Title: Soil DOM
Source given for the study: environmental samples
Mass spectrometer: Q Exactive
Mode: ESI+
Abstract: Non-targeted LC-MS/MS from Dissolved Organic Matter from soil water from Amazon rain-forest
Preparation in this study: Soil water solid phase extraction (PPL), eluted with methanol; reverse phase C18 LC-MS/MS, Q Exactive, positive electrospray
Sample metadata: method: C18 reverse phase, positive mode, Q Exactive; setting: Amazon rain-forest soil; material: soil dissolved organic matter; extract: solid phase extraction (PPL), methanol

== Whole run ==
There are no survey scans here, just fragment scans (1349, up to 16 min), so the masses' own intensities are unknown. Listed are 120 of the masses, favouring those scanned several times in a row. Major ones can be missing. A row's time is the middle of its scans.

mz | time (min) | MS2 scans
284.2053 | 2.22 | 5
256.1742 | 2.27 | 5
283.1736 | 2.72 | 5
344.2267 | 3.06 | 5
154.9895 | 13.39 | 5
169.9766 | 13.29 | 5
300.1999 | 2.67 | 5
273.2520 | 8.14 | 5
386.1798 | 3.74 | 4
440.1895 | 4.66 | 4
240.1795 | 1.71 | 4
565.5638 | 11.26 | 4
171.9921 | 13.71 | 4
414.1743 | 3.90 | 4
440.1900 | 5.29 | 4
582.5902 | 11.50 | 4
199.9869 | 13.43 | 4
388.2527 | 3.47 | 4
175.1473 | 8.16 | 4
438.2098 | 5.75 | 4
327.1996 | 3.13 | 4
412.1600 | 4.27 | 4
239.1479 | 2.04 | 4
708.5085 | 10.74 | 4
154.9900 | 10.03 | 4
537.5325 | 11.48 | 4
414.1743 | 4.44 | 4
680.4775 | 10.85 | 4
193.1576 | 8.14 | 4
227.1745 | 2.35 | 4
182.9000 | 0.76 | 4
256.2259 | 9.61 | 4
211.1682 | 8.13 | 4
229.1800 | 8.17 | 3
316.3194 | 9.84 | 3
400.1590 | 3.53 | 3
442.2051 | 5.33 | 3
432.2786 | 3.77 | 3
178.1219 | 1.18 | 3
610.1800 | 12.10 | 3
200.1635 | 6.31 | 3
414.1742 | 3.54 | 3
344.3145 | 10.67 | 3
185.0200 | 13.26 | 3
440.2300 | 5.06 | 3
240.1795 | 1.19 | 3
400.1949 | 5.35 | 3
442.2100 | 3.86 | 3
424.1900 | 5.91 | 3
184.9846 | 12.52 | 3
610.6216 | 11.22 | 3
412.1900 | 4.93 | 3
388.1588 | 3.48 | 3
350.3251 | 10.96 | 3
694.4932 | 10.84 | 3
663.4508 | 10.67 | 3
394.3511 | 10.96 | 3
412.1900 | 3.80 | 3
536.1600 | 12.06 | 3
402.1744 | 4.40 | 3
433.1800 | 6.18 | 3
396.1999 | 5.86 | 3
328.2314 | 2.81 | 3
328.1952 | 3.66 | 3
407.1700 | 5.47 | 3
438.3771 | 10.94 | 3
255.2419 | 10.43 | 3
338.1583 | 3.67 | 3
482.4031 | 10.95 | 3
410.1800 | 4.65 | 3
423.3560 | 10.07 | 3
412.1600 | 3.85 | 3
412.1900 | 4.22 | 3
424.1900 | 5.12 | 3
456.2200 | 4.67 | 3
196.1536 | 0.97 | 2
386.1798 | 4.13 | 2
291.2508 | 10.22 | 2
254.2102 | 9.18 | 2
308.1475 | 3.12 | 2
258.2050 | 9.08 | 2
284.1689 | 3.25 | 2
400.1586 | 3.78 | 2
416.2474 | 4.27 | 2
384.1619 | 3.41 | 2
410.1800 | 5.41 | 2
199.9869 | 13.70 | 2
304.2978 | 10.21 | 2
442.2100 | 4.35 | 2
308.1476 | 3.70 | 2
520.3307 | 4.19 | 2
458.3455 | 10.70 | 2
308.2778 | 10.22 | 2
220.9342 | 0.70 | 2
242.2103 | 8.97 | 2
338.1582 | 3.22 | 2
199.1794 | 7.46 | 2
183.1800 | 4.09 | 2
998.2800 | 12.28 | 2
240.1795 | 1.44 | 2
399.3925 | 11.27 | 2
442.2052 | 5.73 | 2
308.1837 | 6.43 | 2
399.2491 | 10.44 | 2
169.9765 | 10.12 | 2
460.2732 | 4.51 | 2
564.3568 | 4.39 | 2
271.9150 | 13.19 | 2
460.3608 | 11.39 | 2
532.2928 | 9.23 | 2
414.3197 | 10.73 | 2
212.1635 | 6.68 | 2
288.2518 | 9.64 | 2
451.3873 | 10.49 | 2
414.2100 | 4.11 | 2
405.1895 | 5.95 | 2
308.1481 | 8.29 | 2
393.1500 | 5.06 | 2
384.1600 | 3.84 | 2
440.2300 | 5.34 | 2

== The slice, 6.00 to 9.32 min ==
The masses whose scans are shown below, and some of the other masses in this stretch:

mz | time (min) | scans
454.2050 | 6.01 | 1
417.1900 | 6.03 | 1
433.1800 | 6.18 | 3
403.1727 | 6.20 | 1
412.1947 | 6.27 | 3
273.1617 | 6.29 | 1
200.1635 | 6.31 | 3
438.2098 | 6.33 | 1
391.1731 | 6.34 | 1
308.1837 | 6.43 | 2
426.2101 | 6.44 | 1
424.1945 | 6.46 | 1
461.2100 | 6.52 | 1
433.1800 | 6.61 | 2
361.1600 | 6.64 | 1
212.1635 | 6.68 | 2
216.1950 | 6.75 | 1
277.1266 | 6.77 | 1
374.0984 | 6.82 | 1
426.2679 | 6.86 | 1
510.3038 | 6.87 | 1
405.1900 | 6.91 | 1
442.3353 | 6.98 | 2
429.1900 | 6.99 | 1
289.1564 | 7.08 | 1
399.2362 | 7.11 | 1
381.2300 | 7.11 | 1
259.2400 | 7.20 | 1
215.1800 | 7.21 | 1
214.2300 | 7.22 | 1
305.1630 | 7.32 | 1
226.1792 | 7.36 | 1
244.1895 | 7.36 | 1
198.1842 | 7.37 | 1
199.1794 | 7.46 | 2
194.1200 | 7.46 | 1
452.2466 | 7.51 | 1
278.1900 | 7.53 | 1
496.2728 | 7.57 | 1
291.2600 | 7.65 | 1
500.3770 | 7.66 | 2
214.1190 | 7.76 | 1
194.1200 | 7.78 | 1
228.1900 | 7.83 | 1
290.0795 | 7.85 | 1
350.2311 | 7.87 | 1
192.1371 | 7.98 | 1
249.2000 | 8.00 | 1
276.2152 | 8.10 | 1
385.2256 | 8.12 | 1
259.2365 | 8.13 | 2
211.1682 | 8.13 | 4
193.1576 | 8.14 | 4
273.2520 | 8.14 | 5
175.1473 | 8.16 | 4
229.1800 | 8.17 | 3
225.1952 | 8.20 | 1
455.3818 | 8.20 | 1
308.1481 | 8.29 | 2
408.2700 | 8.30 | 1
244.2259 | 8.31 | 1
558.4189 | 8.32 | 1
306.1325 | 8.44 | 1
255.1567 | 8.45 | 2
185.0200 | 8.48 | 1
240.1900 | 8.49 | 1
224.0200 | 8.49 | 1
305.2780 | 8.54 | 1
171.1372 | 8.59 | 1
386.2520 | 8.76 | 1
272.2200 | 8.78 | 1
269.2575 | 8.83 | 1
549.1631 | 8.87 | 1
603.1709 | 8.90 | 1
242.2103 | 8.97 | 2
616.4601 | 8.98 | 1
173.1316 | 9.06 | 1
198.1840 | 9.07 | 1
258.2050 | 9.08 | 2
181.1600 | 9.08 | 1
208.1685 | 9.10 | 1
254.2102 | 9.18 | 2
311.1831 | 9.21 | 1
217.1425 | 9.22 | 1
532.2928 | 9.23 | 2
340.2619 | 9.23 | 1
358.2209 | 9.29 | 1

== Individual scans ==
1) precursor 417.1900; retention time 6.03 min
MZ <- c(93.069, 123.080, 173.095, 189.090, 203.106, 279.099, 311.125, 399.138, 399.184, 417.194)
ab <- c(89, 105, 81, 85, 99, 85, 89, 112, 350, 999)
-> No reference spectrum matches. Formula: undetermined. Fragments with one fitting formula: 123.080 C8H11O+, 93.069 C7H9+.

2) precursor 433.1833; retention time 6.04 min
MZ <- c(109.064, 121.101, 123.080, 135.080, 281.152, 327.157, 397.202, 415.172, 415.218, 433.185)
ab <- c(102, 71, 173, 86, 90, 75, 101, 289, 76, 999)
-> Likely formula C23H28O8 ([M+H]+, ion C23H29O8+).
Fragment ions: m/z 433.185 C23H29O8+ precursor; m/z 415.172 C23H27O7+ (loss of H2O); m/z 327.157 C20H23O4+; m/z 281.152 C19H21O2+; m/z 135.080 C9H11O+; m/z 123.080 C8H11O+; m/z 121.101 C9H13+; m/z 109.064 C7H9O+

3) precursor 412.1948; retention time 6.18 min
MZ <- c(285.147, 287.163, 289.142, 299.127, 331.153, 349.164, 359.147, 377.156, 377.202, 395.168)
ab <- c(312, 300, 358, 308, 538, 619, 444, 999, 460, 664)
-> Likely formula C20H26O8 ([M+NH4]+, ion C20H30NO8+).
Fragment ions: m/z 395.168 C20H27O8+ (loss of NH3); m/z 377.156 C20H25O7+ (loss of H2O + NH3); m/z 359.147 C20H23O6+ (loss of 2 H2O + NH3); m/z 349.164 C19H25O6+ (loss of CH5NO2); m/z 331.153 C19H23O5+; m/z 299.127 C18H19O4+; m/z 289.142 C17H21O4+; m/z 287.163 C18H23O3+; m/z 285.147 C18H21O3+

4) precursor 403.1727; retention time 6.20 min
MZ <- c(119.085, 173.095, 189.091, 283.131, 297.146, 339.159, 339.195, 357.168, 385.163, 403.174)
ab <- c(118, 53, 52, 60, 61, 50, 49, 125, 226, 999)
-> Best ion formula, uncertain: C22H27O7+.
Fragment ions: m/z 403.174 C22H27O7+ precursor; m/z 385.163 C22H25O6+ (loss of H2O); m/z 357.168 C21H25O5+ (loss of CH2O2); m/z 339.159 C21H23O4+ (loss of CH2O2 + H2O); m/z 283.131 C18H19O3+; m/z 189.091 C12H13O2+; m/z 173.095 C12H13O+; m/z 119.085 C9H11+

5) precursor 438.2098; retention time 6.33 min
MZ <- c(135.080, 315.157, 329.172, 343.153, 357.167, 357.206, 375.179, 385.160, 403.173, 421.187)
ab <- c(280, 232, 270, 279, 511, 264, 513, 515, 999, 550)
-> Likely formula C22H28O8 ([M+NH4]+, ion C22H32NO8+).
Fragment ions: m/z 403.173 C22H27O7+ (loss of H2O + NH3); m/z 375.179 C21H27O6+ (loss of CH5NO2); m/z 357.167 C21H25O5+; m/z 343.153 C20H23O5+; m/z 329.172 C20H25O4+; m/z 315.157 C19H23O4+; m/z 135.080 C9H11O+

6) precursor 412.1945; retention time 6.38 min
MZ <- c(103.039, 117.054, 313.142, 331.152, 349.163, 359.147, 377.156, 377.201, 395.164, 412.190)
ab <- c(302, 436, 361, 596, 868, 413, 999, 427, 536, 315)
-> Likely formula C20H26O8 ([M+NH4]+, ion C20H30NO8+).
Fragment ions: m/z 377.156 C20H25O7+ (loss of H2O + NH3); m/z 359.147 C20H23O6+ (loss of 2 H2O + NH3); m/z 349.163 C19H25O6+ (loss of CH5NO2); m/z 331.152 C19H23O5+; m/z 313.142 C19H21O4+; m/z 117.054 C5H9O3+; m/z 103.039 C4H7O3+

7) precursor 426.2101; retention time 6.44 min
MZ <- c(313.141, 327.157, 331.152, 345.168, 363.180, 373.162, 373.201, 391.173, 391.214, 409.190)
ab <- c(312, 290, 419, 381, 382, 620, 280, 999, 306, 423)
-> Likely formula C21H28O8 ([M+NH4]+, ion C21H32NO8+).
Fragment ions: m/z 391.173 C21H27O7+ (loss of H2O + NH3); m/z 373.162 C21H25O6+ (loss of 2 H2O + NH3); m/z 363.180 C20H27O6+ (loss of CH5NO2); m/z 345.168 C20H25O5+; m/z 331.152 C19H23O5+; m/z 327.157 C20H23O4+; m/z 313.141 C19H21O4+

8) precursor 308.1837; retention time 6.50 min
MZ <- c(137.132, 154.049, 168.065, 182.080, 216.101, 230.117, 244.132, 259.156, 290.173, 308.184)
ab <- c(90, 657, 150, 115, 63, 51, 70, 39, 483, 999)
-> Likely formula C17H25NO4 ([M+H]+, ion C17H26NO4+).
Fragment ions: m/z 308.184 C17H26NO4+ precursor; m/z 290.173 C17H24NO3+ (loss of H2O); m/z 244.132 C15H18NO2+; m/z 230.117 C14H16NO2+; m/z 182.080 C9H12NO3+; m/z 168.065 C8H10NO3+; m/z 154.049 C7H8NO3+; m/z 137.132 C10H17+

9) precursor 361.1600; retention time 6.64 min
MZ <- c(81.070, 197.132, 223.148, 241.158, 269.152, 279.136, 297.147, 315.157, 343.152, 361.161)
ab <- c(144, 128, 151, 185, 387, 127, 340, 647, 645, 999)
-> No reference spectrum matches. Formula: undetermined. Fragments with one fitting formula: 81.070 C6H9+.

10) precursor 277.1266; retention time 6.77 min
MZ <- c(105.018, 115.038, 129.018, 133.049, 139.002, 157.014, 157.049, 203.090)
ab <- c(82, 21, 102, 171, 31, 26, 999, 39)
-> Neutral formula C12H20O7 ([M+H]+); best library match Triethyl citrate, SMILES CCOC(=O)CC(O)(CC(=O)OCC)C(=O)OCC. Class: Organic acids and derivatives > Carboxylic acids and derivatives.
Fragment ions: m/z 203.090 C9H15O5+ (loss of C3H6O2); m/z 157.049 C7H9O4+; m/z 133.049 C5H9O4+; m/z 129.018 C5H5O4+; m/z 115.038 C5H7O3+; m/z 105.018 C3H5O4+

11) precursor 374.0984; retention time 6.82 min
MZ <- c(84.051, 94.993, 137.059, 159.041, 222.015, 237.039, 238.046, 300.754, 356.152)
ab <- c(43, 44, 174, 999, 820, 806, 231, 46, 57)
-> Best ion formula, uncertain: C20H17NNaO5+.
Fragment ions: m/z 238.046 C12H9NNaO3+; m/z 237.039 C12H8NNaO3+•; m/z 159.041 C8H8NaO2+; m/z 137.059 C8H9O2+

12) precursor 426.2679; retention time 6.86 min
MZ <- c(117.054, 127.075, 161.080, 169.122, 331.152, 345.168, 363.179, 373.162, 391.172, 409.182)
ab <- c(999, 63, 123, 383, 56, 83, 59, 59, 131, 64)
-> Likely formula C19H36O9 ([M+NH4]+, ion C19H40NO9+).
Fragment ions: m/z 169.122 C10H17O2+; m/z 161.080 C7H13O4+; m/z 127.075 C7H11O2+; m/z 117.054 C5H9O3+

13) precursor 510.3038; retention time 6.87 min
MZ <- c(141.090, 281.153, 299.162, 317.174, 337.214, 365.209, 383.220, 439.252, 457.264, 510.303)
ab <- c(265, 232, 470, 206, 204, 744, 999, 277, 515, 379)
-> Ion formula C27H44NO8+; adduct and structure open.
Fragment ions: m/z 510.303 C27H44NO8+ precursor; m/z 457.264 C23H39NO8+•; m/z 383.220 C24H31O4+; m/z 365.209 C24H29O3+; m/z 317.174 C19H25O4+; m/z 141.090 C8H13O2+

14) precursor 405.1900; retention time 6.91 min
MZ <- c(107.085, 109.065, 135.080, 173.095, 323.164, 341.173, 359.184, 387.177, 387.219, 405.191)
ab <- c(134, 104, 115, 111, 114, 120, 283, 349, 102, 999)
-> Likely formula C22H28O7 ([M+H]+, ion C22H29O7+).
Fragment ions: m/z 405.191 C22H29O7+ precursor; m/z 387.177 C22H27O6+ (loss of H2O); m/z 359.184 C21H27O5+ (loss of CH2O2); m/z 341.173 C21H25O4+ (loss of CH2O2 + H2O); m/z 323.164 C21H23O3+; m/z 173.095 C12H13O+; m/z 135.080 C9H11O+; m/z 109.065 C7H9O+; m/z 107.085 C8H11+

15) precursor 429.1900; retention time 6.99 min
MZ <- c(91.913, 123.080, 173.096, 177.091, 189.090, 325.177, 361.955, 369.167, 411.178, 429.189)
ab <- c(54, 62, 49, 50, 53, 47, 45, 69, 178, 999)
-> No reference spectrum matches. Formula: undetermined. Neutral losses: H2O to 411.178. Fragments with one fitting formula: 123.080 C8H11O+.

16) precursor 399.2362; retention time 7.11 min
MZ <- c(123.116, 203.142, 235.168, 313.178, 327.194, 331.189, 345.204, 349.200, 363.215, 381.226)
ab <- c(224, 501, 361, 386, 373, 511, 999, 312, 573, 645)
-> Ion formula C21H35O7+; adduct and structure open.
Fragment ions: m/z 381.226 C21H33O6+ (loss of H2O); m/z 363.215 C21H31O5+ (loss of 2 H2O); m/z 349.200 C20H29O5+; m/z 345.204 C21H29O4+ (loss of 3 H2O); m/z 331.189 C20H27O4+; m/z 327.194 C21H27O3+; m/z 313.178 C20H25O3+; m/z 235.168 C15H23O2+; m/z 203.142 C14H19O+; m/z 123.116 C9H15+

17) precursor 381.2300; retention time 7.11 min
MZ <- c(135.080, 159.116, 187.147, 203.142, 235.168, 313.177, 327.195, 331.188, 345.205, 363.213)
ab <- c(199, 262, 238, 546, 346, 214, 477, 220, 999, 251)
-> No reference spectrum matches. Formula: undetermined. Fragments with one fitting formula: 159.116 C12H15+, 135.080 C9H11O+.

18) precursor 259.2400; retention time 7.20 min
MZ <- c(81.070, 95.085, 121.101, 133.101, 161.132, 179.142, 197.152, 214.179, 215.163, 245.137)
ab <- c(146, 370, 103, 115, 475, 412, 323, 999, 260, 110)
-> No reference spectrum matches. Formula: undetermined. Fragments with one fitting formula: 161.132 C12H17+, 133.101 C10H13+, 121.101 C9H13+, 95.085 C7H11+, 81.070 C6H9+.

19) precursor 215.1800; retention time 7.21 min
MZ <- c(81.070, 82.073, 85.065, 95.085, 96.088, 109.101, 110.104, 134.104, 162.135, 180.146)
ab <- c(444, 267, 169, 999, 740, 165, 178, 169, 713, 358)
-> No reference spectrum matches. Formula: undetermined. Fragments with one fitting formula: 109.101 C8H13+, 95.085 C7H11+, 81.070 C6H9+.

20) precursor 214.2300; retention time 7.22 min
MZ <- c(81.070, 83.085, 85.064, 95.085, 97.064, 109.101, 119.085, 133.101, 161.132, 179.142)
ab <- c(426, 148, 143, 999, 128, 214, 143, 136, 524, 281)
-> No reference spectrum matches. Formula: undetermined.

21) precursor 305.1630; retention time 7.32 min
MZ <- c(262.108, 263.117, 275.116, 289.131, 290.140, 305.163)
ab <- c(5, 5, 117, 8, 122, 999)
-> Likely formula C20H20N2O ([M+H]+, ion C20H21N2O+).
Structure candidates for C20H20N2O [M+H]+, most likely first: Cc1coc2c3ccc4c(c3c3[nH]cnc3c12)CCCC4(C)C: 12%; not listed: 88%
Fragment ions: m/z 305.163 C20H21N2O+ precursor; m/z 290.140 C19H18N2O+•; m/z 289.131 C19H17N2O+ (loss of CH4); m/z 275.116 C18H15N2O+ (loss of C2H6); m/z 263.117 C17H15N2O+ (loss of C3H6)

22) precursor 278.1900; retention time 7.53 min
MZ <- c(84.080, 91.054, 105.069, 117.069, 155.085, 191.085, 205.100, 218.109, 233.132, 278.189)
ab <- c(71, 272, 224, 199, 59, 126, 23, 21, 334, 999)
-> [M+H]+ of Amitriptyline (C20H23N); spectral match. CN(C)CCC=C1c2ccccc2CCc2ccccc21 Isomers are not excluded. Class: Benzenoids / Dibenzocycloheptenes.
Fragment ions: m/z 278.189 C20H24N+ precursor; m/z 233.132 C18H17+ (loss of C2H7N); m/z 205.100 C16H13+ (loss of C4H11N); m/z 191.085 C15H11+ (loss of C5H13N); m/z 155.085 C12H11+; m/z 117.069 C9H9+; m/z 105.069 C8H9+; m/z 91.054 C7H7+ benzyl/tropylium; m/z 84.080 C5H10N+

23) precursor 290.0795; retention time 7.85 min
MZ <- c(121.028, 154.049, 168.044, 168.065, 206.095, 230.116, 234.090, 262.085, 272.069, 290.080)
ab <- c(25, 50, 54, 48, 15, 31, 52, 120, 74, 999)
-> Likely formula C18H11NO3 ([M+H]+, ion C18H12NO3+).
Fragment ions: m/z 290.080 C18H12NO3+ precursor; m/z 272.069 C18H10NO2+ (loss of H2O); m/z 262.085 C17H12NO2+ (loss of CO); m/z 234.090 C16H12NO+ (loss of C2O2); m/z 206.095 C15H12N+ (loss of C3O3); m/z 168.044 C11H6NO+; m/z 121.028 C7H5O2+

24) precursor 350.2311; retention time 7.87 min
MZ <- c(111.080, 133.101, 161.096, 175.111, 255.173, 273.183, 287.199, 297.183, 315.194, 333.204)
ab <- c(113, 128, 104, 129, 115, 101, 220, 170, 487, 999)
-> Likely formula C20H28O4 ([M+NH4]+, ion C20H32NO4+).
Fragment ions: m/z 333.204 C20H29O4+ (loss of NH3); m/z 315.194 C20H27O3+ (loss of H2O + NH3); m/z 297.183 C20H25O2+ (loss of 2 H2O + NH3); m/z 287.199 C19H27O2+ (loss of CH5NO2); m/z 273.183 C18H25O2+ (loss of C2H7NO2); m/z 255.173 C18H23O+; m/z 175.111 C12H15O+; m/z 161.096 C11H13O+; m/z 133.101 C10H13+; m/z 111.080 C7H11O+

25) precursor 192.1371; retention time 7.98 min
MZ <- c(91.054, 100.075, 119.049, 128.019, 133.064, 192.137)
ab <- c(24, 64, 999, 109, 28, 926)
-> Ion formula C12H18NO+; adduct and structure open. Class: Benzene and substituted derivatives.
Fragment ions: m/z 192.137 C12H18NO+ precursor; m/z 119.049 C8H7O+ (loss of C4H11N); m/z 100.075 C5H10NO+ (loss of C7H8)

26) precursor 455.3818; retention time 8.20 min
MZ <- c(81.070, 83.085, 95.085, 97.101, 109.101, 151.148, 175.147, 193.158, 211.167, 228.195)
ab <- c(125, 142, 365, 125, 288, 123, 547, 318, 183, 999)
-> Best ion formula, uncertain: C26H51N2O4+.
Fragment ions: m/z 228.195 C13H26NO2+; m/z 211.167 C13H23O2+; m/z 193.158 C13H21O+; m/z 175.147 C13H19+; m/z 151.148 C11H19+; m/z 109.101 C8H13+; m/z 97.101 C7H13+; m/z 95.085 C7H11+; m/z 83.085 C6H11+; m/z 81.070 C6H9+

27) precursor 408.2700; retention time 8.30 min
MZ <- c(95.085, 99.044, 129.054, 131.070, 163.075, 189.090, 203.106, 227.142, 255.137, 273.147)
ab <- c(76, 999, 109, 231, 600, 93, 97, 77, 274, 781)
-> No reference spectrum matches. Formula: undetermined. Fragments with one fitting formula: 131.070 C6H11O3+, 129.054 C6H9O3+, 99.044 C5H7O2+, 95.085 C7H11+.

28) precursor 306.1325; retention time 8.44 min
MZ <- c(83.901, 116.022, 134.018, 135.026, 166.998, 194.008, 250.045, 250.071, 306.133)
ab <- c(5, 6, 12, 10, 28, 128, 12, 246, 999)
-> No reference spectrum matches. Tentative formulas, best first: C17H24NS2+, score 0.30. Neutral losses: C4H8 to 250.071.

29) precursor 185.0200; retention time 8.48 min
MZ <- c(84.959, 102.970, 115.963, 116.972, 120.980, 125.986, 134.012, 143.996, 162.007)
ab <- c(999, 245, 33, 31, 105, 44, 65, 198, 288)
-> Likely inorganic or metal-containing ion.

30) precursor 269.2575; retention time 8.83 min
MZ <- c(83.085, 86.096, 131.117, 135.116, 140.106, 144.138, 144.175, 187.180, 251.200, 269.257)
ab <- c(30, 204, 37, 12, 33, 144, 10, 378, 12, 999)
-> Best ion formula, uncertain: C16H33N2O+.
Structure candidates for C16H32N2O [M+H]+, most likely first: CCCCN=C(OC1CCCCC1)N(C)CCCC (in silico): 7%; 1-cyclohexyl-3-nonylurea, CCCCCCCCCNC(=O)NC1CCCCC1: 5%; not listed: 88%
Fragment ions: m/z 269.257 C16H33N2O+ precursor; m/z 187.180 C10H23N2O+ (loss of C6H10); m/z 144.138 C8H18NO+; m/z 140.106 C8H14NO+; m/z 131.117 C6H15N2O+; m/z 86.096 C5H12N+; m/z 83.085 C6H11+

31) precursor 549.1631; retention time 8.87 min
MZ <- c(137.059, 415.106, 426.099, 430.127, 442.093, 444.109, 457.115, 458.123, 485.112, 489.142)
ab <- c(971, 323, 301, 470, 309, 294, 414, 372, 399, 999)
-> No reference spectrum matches. Tentative formulas, best first: C32H25N2O7+, score 0.22. Neutral losses: C2H4O2 to 489.142.

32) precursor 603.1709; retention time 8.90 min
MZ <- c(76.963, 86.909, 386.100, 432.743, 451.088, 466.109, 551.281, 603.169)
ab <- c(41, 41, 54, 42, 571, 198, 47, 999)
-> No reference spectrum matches. Tentative formulas, best first: C26H35O14S+, score 0.49.

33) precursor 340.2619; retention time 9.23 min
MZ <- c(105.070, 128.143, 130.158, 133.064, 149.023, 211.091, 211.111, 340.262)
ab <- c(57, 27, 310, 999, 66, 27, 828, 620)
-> Likely formula C23H33NO ([M+H]+, ion C23H34NO+).
Fragment ions: m/z 340.262 C23H34NO+ precursor; m/z 211.111 C15H15O+; m/z 133.064 C9H9O+; m/z 130.158 C8H20N+; m/z 105.070 C8H9+

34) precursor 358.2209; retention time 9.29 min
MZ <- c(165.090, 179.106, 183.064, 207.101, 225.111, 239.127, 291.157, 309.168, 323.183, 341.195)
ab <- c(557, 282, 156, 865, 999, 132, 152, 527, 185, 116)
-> Likely formula C18H28O6 ([M+NH4]+, ion C18H32NO6+).
Fragment ions: m/z 341.195 C18H29O6+ (loss of NH3); m/z 323.183 C18H27O5+ (loss of H2O + NH3); m/z 309.168 C17H25O5+; m/z 291.157 C17H23O4+; m/z 239.127 C13H19O4+; m/z 225.111 C12H17O4+; m/z 183.064 C9H11O4+; m/z 179.106 C11H15O2+; m/z 165.090 C10H13O2+

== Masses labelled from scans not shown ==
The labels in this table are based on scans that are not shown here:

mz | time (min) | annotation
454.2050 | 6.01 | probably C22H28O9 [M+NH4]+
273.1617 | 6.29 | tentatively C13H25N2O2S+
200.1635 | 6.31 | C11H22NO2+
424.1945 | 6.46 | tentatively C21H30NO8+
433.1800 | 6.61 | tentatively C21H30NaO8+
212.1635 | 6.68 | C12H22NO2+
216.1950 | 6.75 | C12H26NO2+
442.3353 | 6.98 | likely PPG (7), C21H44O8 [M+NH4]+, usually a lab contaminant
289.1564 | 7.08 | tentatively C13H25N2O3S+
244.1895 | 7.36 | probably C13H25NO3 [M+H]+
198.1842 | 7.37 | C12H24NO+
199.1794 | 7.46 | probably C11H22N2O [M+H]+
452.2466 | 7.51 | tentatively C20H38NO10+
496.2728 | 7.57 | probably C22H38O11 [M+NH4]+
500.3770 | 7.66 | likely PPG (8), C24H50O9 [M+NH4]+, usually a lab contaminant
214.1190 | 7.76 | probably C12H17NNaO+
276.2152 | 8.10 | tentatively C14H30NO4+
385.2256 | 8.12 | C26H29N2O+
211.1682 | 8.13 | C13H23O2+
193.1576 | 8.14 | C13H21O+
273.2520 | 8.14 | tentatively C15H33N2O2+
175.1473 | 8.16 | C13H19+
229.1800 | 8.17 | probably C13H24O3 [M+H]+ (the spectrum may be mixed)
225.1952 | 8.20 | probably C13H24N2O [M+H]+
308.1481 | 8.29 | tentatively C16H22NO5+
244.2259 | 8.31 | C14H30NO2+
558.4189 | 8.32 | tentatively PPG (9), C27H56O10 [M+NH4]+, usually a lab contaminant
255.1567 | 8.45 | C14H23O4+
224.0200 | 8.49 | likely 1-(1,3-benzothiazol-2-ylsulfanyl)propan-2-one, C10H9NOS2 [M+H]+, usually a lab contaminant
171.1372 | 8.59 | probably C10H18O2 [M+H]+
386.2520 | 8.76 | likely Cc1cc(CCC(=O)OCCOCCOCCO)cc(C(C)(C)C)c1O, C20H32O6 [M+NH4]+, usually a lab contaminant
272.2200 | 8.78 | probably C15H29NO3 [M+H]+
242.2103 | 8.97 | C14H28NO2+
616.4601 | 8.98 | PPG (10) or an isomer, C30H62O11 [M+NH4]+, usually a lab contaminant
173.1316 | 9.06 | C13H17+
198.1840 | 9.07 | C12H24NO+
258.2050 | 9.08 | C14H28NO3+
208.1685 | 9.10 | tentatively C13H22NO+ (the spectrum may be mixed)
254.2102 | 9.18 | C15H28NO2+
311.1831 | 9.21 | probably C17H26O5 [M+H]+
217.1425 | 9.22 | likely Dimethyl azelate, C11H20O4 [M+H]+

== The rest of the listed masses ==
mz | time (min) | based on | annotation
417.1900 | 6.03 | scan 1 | unknown
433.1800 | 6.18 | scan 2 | probably C23H28O8 [M+H]+
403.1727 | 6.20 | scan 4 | tentatively C22H27O7+
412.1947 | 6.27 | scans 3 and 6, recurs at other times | probably C20H26O8 [M+NH4]+ (perhaps background, or a peak's tail)
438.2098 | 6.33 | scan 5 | probably C22H28O8 [M+NH4]+
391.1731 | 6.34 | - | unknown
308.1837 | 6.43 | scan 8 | probably C17H25NO4 [M+H]+
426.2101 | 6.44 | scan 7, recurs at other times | probably C21H28O8 [M+NH4]+ (perhaps background, or a peak's tail)
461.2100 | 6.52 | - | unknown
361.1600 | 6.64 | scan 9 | unknown
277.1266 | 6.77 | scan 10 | putatively Triethyl citrate, C12H20O7 [M+H]+, usually a lab contaminant
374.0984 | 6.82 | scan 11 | tentatively C20H17NNaO5+
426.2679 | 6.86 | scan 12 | probably C19H36O9 [M+NH4]+
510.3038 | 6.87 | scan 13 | C27H44NO8+
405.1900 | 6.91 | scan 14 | probably C22H28O7 [M+H]+
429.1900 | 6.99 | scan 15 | unknown
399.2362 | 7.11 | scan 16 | C21H35O7+
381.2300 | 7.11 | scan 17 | unknown
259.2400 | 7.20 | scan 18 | unknown
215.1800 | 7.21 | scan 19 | unknown
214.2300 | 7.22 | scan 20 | unknown
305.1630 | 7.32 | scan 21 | probably C20H20N2O [M+H]+
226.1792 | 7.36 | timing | probably [M+H-H2O]+ of the molecule that gives 244.1895 (C13H25NO3)
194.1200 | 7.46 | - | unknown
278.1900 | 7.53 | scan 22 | putatively Amitriptyline, C20H23N [M+H]+
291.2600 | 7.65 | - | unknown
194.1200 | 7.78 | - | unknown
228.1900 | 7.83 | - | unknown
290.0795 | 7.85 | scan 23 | probably C18H11NO3 [M+H]+
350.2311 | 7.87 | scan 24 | probably C20H28O4 [M+NH4]+
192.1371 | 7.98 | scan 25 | C12H18NO+
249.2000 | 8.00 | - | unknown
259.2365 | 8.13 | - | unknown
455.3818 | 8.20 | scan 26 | tentatively C26H51N2O4+
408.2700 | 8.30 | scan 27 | unknown
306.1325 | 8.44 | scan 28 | unknown
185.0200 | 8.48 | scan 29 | probably an inorganic or metal-containing ion
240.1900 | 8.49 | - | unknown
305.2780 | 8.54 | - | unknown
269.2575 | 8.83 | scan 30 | tentatively C16H33N2O+
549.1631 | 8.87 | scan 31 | unknown
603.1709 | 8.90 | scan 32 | unknown
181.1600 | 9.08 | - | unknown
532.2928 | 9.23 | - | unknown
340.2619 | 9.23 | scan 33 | probably C23H33NO [M+H]+
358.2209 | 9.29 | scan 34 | probably C18H28O6 [M+NH4]+

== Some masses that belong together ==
- At 7.36 min, 2 masses probably come from one molecule, C13H25NO3: 244.1895 [M+H]+ and 226.1792 [M+H-H2O]+.